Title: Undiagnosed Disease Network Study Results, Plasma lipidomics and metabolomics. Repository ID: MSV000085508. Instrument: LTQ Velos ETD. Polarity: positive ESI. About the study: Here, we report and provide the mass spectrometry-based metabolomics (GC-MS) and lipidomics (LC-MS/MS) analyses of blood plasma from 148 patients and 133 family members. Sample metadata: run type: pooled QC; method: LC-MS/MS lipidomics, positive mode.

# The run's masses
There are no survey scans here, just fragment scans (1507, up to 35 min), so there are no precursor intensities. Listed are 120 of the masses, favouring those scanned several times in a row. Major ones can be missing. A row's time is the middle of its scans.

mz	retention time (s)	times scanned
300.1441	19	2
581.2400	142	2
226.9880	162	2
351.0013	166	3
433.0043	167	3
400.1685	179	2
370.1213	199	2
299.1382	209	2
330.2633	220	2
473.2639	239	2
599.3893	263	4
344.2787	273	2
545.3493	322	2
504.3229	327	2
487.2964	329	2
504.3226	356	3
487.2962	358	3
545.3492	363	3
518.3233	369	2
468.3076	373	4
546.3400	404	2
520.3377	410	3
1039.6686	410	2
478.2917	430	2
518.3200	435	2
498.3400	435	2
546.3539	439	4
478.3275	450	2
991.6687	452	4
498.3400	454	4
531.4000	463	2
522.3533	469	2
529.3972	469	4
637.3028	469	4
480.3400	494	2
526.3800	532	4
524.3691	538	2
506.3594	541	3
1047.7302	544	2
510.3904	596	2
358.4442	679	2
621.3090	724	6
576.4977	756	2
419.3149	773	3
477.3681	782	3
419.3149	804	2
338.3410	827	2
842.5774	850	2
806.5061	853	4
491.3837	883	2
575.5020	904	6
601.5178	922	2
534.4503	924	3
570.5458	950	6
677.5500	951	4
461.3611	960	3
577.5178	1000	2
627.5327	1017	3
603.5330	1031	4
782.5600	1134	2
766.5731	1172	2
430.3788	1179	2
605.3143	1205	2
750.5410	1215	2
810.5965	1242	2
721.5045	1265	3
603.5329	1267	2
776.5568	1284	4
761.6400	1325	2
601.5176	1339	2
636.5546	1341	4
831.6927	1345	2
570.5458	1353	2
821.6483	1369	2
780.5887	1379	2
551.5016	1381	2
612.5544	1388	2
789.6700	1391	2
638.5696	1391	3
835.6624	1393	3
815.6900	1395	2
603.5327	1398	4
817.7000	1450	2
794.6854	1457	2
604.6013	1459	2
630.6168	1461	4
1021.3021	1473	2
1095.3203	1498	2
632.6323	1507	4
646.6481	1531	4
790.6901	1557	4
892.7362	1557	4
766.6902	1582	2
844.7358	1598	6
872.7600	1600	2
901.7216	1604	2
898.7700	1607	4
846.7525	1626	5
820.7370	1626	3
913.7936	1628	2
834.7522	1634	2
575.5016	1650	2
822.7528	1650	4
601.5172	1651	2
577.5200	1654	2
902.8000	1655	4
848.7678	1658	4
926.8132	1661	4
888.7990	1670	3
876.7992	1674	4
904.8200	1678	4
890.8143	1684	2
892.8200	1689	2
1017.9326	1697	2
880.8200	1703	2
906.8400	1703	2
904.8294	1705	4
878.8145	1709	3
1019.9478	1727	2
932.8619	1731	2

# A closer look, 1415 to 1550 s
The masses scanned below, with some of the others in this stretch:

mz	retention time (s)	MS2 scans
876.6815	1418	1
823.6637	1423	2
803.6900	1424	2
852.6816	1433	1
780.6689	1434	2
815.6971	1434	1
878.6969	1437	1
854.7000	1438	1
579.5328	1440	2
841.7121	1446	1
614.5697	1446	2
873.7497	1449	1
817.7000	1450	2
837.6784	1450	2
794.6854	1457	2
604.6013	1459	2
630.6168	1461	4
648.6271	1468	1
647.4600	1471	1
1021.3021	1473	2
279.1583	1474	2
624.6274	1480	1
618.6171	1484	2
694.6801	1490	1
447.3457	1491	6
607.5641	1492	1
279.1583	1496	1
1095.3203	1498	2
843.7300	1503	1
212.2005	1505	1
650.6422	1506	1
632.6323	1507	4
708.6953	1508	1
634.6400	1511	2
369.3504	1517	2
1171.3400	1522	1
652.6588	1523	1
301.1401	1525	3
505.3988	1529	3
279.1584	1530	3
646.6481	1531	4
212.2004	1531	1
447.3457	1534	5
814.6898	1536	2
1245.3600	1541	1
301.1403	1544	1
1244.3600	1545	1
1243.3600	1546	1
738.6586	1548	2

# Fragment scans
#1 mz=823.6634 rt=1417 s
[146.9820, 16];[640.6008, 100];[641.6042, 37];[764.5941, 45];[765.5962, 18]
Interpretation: Ion C46H93N2NaO6P+, likely [M+Na]+ of C46H93N2O6P; structure open. Estimated probability 0.90. Class: Sphingolipids.
Assigned peaks:
- 146.9820 = C2H5NaO4P+
- 764.5941 = C43H84NNaO6P+ (loss of C3H9N)

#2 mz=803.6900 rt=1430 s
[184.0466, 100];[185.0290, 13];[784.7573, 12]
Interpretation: Best ion formula, uncertain: C46H94N2O6P+. What was isolated is the M+2 isotope of that ion.

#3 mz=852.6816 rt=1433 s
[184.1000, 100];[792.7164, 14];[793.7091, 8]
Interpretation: Best ion formula, uncertain: C50H95NO7P+. A better scan would help confirm this.

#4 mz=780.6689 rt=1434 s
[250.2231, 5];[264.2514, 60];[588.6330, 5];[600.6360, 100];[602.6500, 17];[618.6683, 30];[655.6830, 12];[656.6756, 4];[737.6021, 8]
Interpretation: Ion formula C47H90NO7+; adduct and structure open. A better scan would help confirm this.

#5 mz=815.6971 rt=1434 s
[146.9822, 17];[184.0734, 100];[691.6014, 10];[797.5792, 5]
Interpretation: Lipid SM 42:1;O2 (C47H95N2O6P, [M+H]+); chains and positions are not fixed. Estimated probability 0.95.
Assigned peaks:
- 184.0734 = C5H15NO4P+
- 691.6014 = C40H84O6P+ (loss of C7H12N2)

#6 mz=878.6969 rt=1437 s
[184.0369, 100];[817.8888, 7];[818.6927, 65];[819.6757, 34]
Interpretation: A weak lead: PC 44:3, C52H98NO8P, [M+H-H2O]+. A better scan would help confirm this. Estimated probability 0.67.
Assigned peaks:
- 184.0369 = C4H11NO5P+
- 818.6927 = C51H95O5P+•

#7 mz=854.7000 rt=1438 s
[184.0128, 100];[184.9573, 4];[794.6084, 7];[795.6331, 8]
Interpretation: Best ion formula, uncertain: C50H97NO7P+. A better scan would help confirm this. Estimated probability 0.79.

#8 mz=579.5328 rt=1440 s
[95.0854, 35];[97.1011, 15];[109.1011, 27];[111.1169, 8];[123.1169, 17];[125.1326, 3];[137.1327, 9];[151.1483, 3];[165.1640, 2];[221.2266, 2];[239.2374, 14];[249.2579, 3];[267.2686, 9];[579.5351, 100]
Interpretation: Best ion formula, uncertain: C37H71O4+.
Assigned peaks:
- 95.0854 = C7H11+
- 97.1011 = C7H13+
- 109.1011 = C8H13+
- 111.1169 = C8H15+
- 123.1169 = C9H15+
- 125.1326 = C9H17+
- 137.1327 = C10H17+
- 151.1483 = C11H19+
- 165.1640 = C12H21+
- 221.2266 = C16H29+
- 239.2374 = C16H31O+
- 249.2579 = C18H33+
- 267.2686 = C18H35O+
- 579.5351 = C37H71O4+ precursor

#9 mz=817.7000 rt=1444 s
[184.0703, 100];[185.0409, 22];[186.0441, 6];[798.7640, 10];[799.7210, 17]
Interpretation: Best ion formula, uncertain: C47H96N2O6P+. What was isolated is the M+2 isotope of that ion.

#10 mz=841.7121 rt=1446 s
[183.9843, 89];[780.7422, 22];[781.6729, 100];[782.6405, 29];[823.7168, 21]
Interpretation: Best ion formula, uncertain: C49H98N2O6P+. A better scan would help confirm this.

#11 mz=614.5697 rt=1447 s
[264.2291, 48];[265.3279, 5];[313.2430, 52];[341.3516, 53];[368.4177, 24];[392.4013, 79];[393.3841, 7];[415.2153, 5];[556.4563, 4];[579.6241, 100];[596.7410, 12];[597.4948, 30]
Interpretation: Ion formula C37H76NO5+; adduct and structure open. A better scan would help confirm this.

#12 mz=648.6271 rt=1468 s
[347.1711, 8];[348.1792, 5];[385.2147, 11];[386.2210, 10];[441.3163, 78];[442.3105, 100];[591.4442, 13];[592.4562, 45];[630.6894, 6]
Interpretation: Ion formula C42H82NO3+; adduct and structure open. A better scan would help confirm this.

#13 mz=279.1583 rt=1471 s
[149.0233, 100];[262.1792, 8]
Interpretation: Ion C16H23O4+, likely [M+H]+ of C16H22O4; structure open. Estimated probability 0.98. Class: Benzene and substituted derivatives.
Assigned peaks:
- 149.0233 = C8H5O3+ (loss of C8H18O)

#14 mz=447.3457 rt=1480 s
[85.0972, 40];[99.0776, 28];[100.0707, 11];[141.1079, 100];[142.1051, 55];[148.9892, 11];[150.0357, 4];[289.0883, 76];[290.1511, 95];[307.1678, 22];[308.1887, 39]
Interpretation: Best ion formula, uncertain: C28H47O4+. A better scan would help confirm this. Much of the strong signal is not assigned to this ion.

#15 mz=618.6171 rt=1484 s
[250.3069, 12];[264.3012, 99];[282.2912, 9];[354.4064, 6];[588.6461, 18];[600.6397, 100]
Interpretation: Best ion formula, uncertain: C41H80NO2+. A better scan would help confirm this. Much of the strong signal is not assigned to this ion.

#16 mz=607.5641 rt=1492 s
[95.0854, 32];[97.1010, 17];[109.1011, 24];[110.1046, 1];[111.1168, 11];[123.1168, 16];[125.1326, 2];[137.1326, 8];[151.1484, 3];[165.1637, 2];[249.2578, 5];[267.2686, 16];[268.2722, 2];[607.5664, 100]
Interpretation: Ion formula C39H75O4+; adduct and structure open. Estimated probability 1.00. Class: Glycerolipids.
Assigned peaks:
- 95.0854 = C7H11+
- 97.1010 = C7H13+
- 109.1011 = C8H13+
- 111.1168 = C8H15+
- 123.1168 = C9H15+
- 125.1326 = C9H17+
- 137.1326 = C10H17+
- 151.1484 = C11H19+
- 165.1637 = C12H21+
- 249.2578 = C18H33+
- 267.2686 = C18H35O+
- 607.5664 = C39H75O4+ precursor

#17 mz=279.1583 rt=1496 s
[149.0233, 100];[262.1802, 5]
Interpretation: Ion C16H23O4+, likely [M+H]+ of C16H22O4; structure open. Estimated probability 0.98. Class: Benzene and substituted derivatives.
Assigned peaks:
- 149.0233 = C8H5O3+ (loss of C8H18O)

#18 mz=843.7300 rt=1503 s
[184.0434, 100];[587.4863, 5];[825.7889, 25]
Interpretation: Probably SM 44:1;O2, C49H99N2O6P, as [M+H]+. A better scan would help confirm this. Estimated probability 0.76.

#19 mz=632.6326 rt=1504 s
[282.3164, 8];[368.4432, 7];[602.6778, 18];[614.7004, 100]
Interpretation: Best ion formula, uncertain: C42H82NO2+. A better scan would help confirm this. Much of the strong signal is not assigned to this ion.

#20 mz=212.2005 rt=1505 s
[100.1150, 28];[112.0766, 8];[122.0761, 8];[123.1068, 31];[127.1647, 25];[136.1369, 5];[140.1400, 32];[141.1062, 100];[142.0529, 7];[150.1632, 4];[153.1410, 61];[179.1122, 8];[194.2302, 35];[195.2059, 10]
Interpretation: Best ion formula, uncertain: C13H26NO+. A better scan would help confirm this. Much of the strong signal is not assigned to this ion.

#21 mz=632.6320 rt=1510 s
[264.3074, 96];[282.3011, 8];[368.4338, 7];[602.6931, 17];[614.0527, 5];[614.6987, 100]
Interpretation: Best ion formula, uncertain: C42H82NO2+. A better scan would help confirm this. Much of the strong signal is not assigned to this ion.

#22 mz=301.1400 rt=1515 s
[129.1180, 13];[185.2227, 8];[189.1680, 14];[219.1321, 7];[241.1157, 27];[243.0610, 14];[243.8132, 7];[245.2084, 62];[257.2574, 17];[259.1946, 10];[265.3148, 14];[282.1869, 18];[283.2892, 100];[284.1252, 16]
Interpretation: Ion formula C16H22NaO4+; adduct and structure open. Another ion of the same compound would help confirm this. Much of the strong signal is not assigned to this ion.

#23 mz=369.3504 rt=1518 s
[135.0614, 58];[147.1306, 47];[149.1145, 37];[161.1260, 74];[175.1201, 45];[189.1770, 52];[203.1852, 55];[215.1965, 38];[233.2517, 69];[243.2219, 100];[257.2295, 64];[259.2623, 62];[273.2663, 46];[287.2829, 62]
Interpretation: Best ion formula, uncertain: C27H45+. A better scan would help confirm this. Much of the strong signal is not assigned to this ion.

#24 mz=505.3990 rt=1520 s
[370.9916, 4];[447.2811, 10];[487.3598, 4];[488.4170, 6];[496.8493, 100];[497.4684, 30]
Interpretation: Best ion formula, uncertain: C30H53N2O4+. A better scan would help confirm this. Much of the strong signal is not assigned to this ion.

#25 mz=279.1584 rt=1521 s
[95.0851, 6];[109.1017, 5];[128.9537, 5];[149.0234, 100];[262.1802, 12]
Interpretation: Ion C16H23O4+, likely [M+H]+ of C16H22O4; structure open. Estimated probability 0.98. Class: Benzene and substituted derivatives.
Assigned peaks:
- 95.0851 = C7H11+ (loss of C9H12O4)
- 109.1017 = C8H13+ (loss of C8H10O4)
- 149.0234 = C8H5O3+ (loss of C8H18O)

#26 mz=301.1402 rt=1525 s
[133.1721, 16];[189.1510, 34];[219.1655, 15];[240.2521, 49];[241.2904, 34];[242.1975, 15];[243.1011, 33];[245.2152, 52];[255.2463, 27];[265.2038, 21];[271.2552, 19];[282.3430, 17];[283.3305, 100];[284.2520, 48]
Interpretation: Best ion formula, uncertain: C16H22NaO4+. A better scan would help confirm this.

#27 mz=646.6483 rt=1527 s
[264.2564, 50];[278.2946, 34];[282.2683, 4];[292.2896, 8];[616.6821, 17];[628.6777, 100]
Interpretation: Best ion formula, uncertain: C43H84NO2+. A better scan would help confirm this. Much of the strong signal is not assigned to this ion.

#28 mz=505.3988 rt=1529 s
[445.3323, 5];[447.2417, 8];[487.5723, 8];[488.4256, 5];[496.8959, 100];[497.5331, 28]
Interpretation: Ion formula C30H53N2O4+; adduct and structure open. A better scan would help confirm this. Much of the strong signal is not assigned to this ion.

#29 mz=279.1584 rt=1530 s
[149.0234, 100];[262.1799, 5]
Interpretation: Ion C16H23O4+, likely [M+H]+ of C16H22O4; structure open. Estimated probability 0.98. Class: Benzene and substituted derivatives.
Assigned peaks:
- 149.0234 = C8H5O3+ (loss of C8H18O)

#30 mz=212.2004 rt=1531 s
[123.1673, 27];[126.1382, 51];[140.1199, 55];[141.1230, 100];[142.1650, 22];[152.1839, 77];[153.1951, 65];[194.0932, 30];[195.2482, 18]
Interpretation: Best ion formula, uncertain: C13H26NO+. Much of the strong signal is not assigned to this ion.

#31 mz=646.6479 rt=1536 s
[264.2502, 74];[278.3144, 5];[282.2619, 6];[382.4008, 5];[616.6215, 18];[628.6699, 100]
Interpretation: Best ion formula, uncertain: C43H84NO2+. A better scan would help confirm this. Much of the strong signal is not assigned to this ion.

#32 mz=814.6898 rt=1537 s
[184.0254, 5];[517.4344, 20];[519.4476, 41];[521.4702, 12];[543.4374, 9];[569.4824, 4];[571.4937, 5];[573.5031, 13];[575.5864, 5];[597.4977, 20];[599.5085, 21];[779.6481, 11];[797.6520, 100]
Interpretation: Best ion formula, uncertain: C51H92NO6+.

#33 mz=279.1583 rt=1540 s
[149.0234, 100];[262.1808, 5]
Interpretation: Ion C16H23O4+, likely [M+H]+ of C16H22O4; structure open. Estimated probability 0.98. Class: Benzene and substituted derivatives.
Assigned peaks:
- 149.0234 = C8H5O3+ (loss of C8H18O)

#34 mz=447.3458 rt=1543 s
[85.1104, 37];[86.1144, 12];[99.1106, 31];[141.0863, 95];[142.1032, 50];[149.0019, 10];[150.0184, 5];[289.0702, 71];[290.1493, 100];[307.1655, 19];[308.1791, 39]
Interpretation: Best ion formula, uncertain: C28H47O4+. A better scan would help confirm this. Much of the strong signal is not assigned to this ion.

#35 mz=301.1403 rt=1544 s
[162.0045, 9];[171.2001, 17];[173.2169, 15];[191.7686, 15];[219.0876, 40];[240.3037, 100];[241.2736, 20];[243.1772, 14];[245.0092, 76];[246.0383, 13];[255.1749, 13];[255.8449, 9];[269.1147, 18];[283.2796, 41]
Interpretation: Best ion formula, uncertain: C16H22NaO4+. A better scan would help confirm this.

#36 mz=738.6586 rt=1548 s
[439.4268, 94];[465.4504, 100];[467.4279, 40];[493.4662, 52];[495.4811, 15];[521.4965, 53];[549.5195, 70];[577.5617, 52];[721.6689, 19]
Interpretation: Ion formula C45H88NO6+; adduct and structure open. A better scan would help confirm this.

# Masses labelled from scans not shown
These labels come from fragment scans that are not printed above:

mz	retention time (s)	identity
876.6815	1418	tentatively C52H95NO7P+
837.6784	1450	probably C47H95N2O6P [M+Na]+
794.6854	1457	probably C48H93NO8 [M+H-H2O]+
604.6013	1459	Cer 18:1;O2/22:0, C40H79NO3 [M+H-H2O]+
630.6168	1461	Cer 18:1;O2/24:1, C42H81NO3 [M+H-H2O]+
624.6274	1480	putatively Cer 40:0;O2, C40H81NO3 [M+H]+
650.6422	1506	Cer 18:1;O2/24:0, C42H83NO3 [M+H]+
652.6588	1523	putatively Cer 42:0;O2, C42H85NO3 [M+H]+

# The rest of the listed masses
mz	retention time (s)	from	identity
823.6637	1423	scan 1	probably C46H93N2O6P [M+Na]+
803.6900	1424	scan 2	perhaps an isotope peak of C46H94N2O6P+
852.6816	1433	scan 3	tentatively C50H95NO7P+
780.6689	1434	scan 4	probably C47H90NO7+
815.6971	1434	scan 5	SM 42:1;O2, C47H95N2O6P [M+H]+
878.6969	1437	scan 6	tentatively PC 44:3, C52H98NO8P [M+H-H2O]+
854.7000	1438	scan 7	tentatively C50H97NO7P+
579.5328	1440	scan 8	tentatively C37H71O4+
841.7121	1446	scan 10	tentatively C49H98N2O6P+
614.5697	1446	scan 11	probably C37H76NO5+
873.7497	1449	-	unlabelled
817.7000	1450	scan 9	perhaps an isotope peak of C47H96N2O6P+
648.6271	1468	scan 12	probably C42H82NO3+
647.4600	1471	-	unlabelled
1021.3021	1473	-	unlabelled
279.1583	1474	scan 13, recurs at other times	probably C16H22O4 [M+H]+ (perhaps background, or a peak's tail)
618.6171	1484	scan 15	tentatively C41H80NO2+ (the spectrum may be mixed)
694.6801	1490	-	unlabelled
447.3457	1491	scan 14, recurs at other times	tentatively C28H47O4+ (the spectrum may be mixed) (perhaps background, or a peak's tail)
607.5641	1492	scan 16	C39H75O4+
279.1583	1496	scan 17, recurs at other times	probably C16H22O4 [M+H]+ (perhaps background, or a peak's tail)
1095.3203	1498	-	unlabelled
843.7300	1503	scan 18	likely SM 44:1;O2, C49H99N2O6P [M+H]+
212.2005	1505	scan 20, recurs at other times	tentatively C13H26NO+ (the spectrum may be mixed) (perhaps background, or a peak's tail)
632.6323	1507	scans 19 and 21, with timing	probably [M+H-H2O]+ of the molecule that gives 650.6422 (Cer 18:1;O2/24:0)
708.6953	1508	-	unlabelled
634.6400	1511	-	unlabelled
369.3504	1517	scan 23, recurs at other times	tentatively C27H45+ (the spectrum may be mixed) (perhaps background, or a peak's tail)
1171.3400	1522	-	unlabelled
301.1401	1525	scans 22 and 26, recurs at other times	probably C16H22NaO4+ (the spectrum may be mixed) (perhaps background, or a peak's tail)
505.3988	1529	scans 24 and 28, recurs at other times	tentatively C30H53N2O4+ (the spectrum may be mixed) (perhaps background, or a peak's tail)
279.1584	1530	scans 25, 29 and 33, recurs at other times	probably C16H22O4 [M+H]+ (perhaps background, or a peak's tail)
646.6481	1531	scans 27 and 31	tentatively C43H84NO2+ (the spectrum may be mixed)
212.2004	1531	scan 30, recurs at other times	tentatively C13H26NO+ (the spectrum may be mixed) (perhaps background, or a peak's tail)
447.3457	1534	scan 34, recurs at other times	tentatively C28H47O4+ (the spectrum may be mixed) (perhaps background, or a peak's tail)
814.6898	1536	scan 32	tentatively C51H92NO6+
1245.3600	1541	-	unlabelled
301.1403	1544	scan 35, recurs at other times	tentatively C16H22NaO4+ (perhaps background, or a peak's tail)
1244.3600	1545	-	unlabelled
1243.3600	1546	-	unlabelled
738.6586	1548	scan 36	probably C45H88NO6+

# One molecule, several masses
- At 1506 s, 2 masses probably come from one molecule, Cer 18:1;O2/24:0 (C42H83NO3): 650.6422 [M+H]+ and 632.6323 [M+H-H2O]+.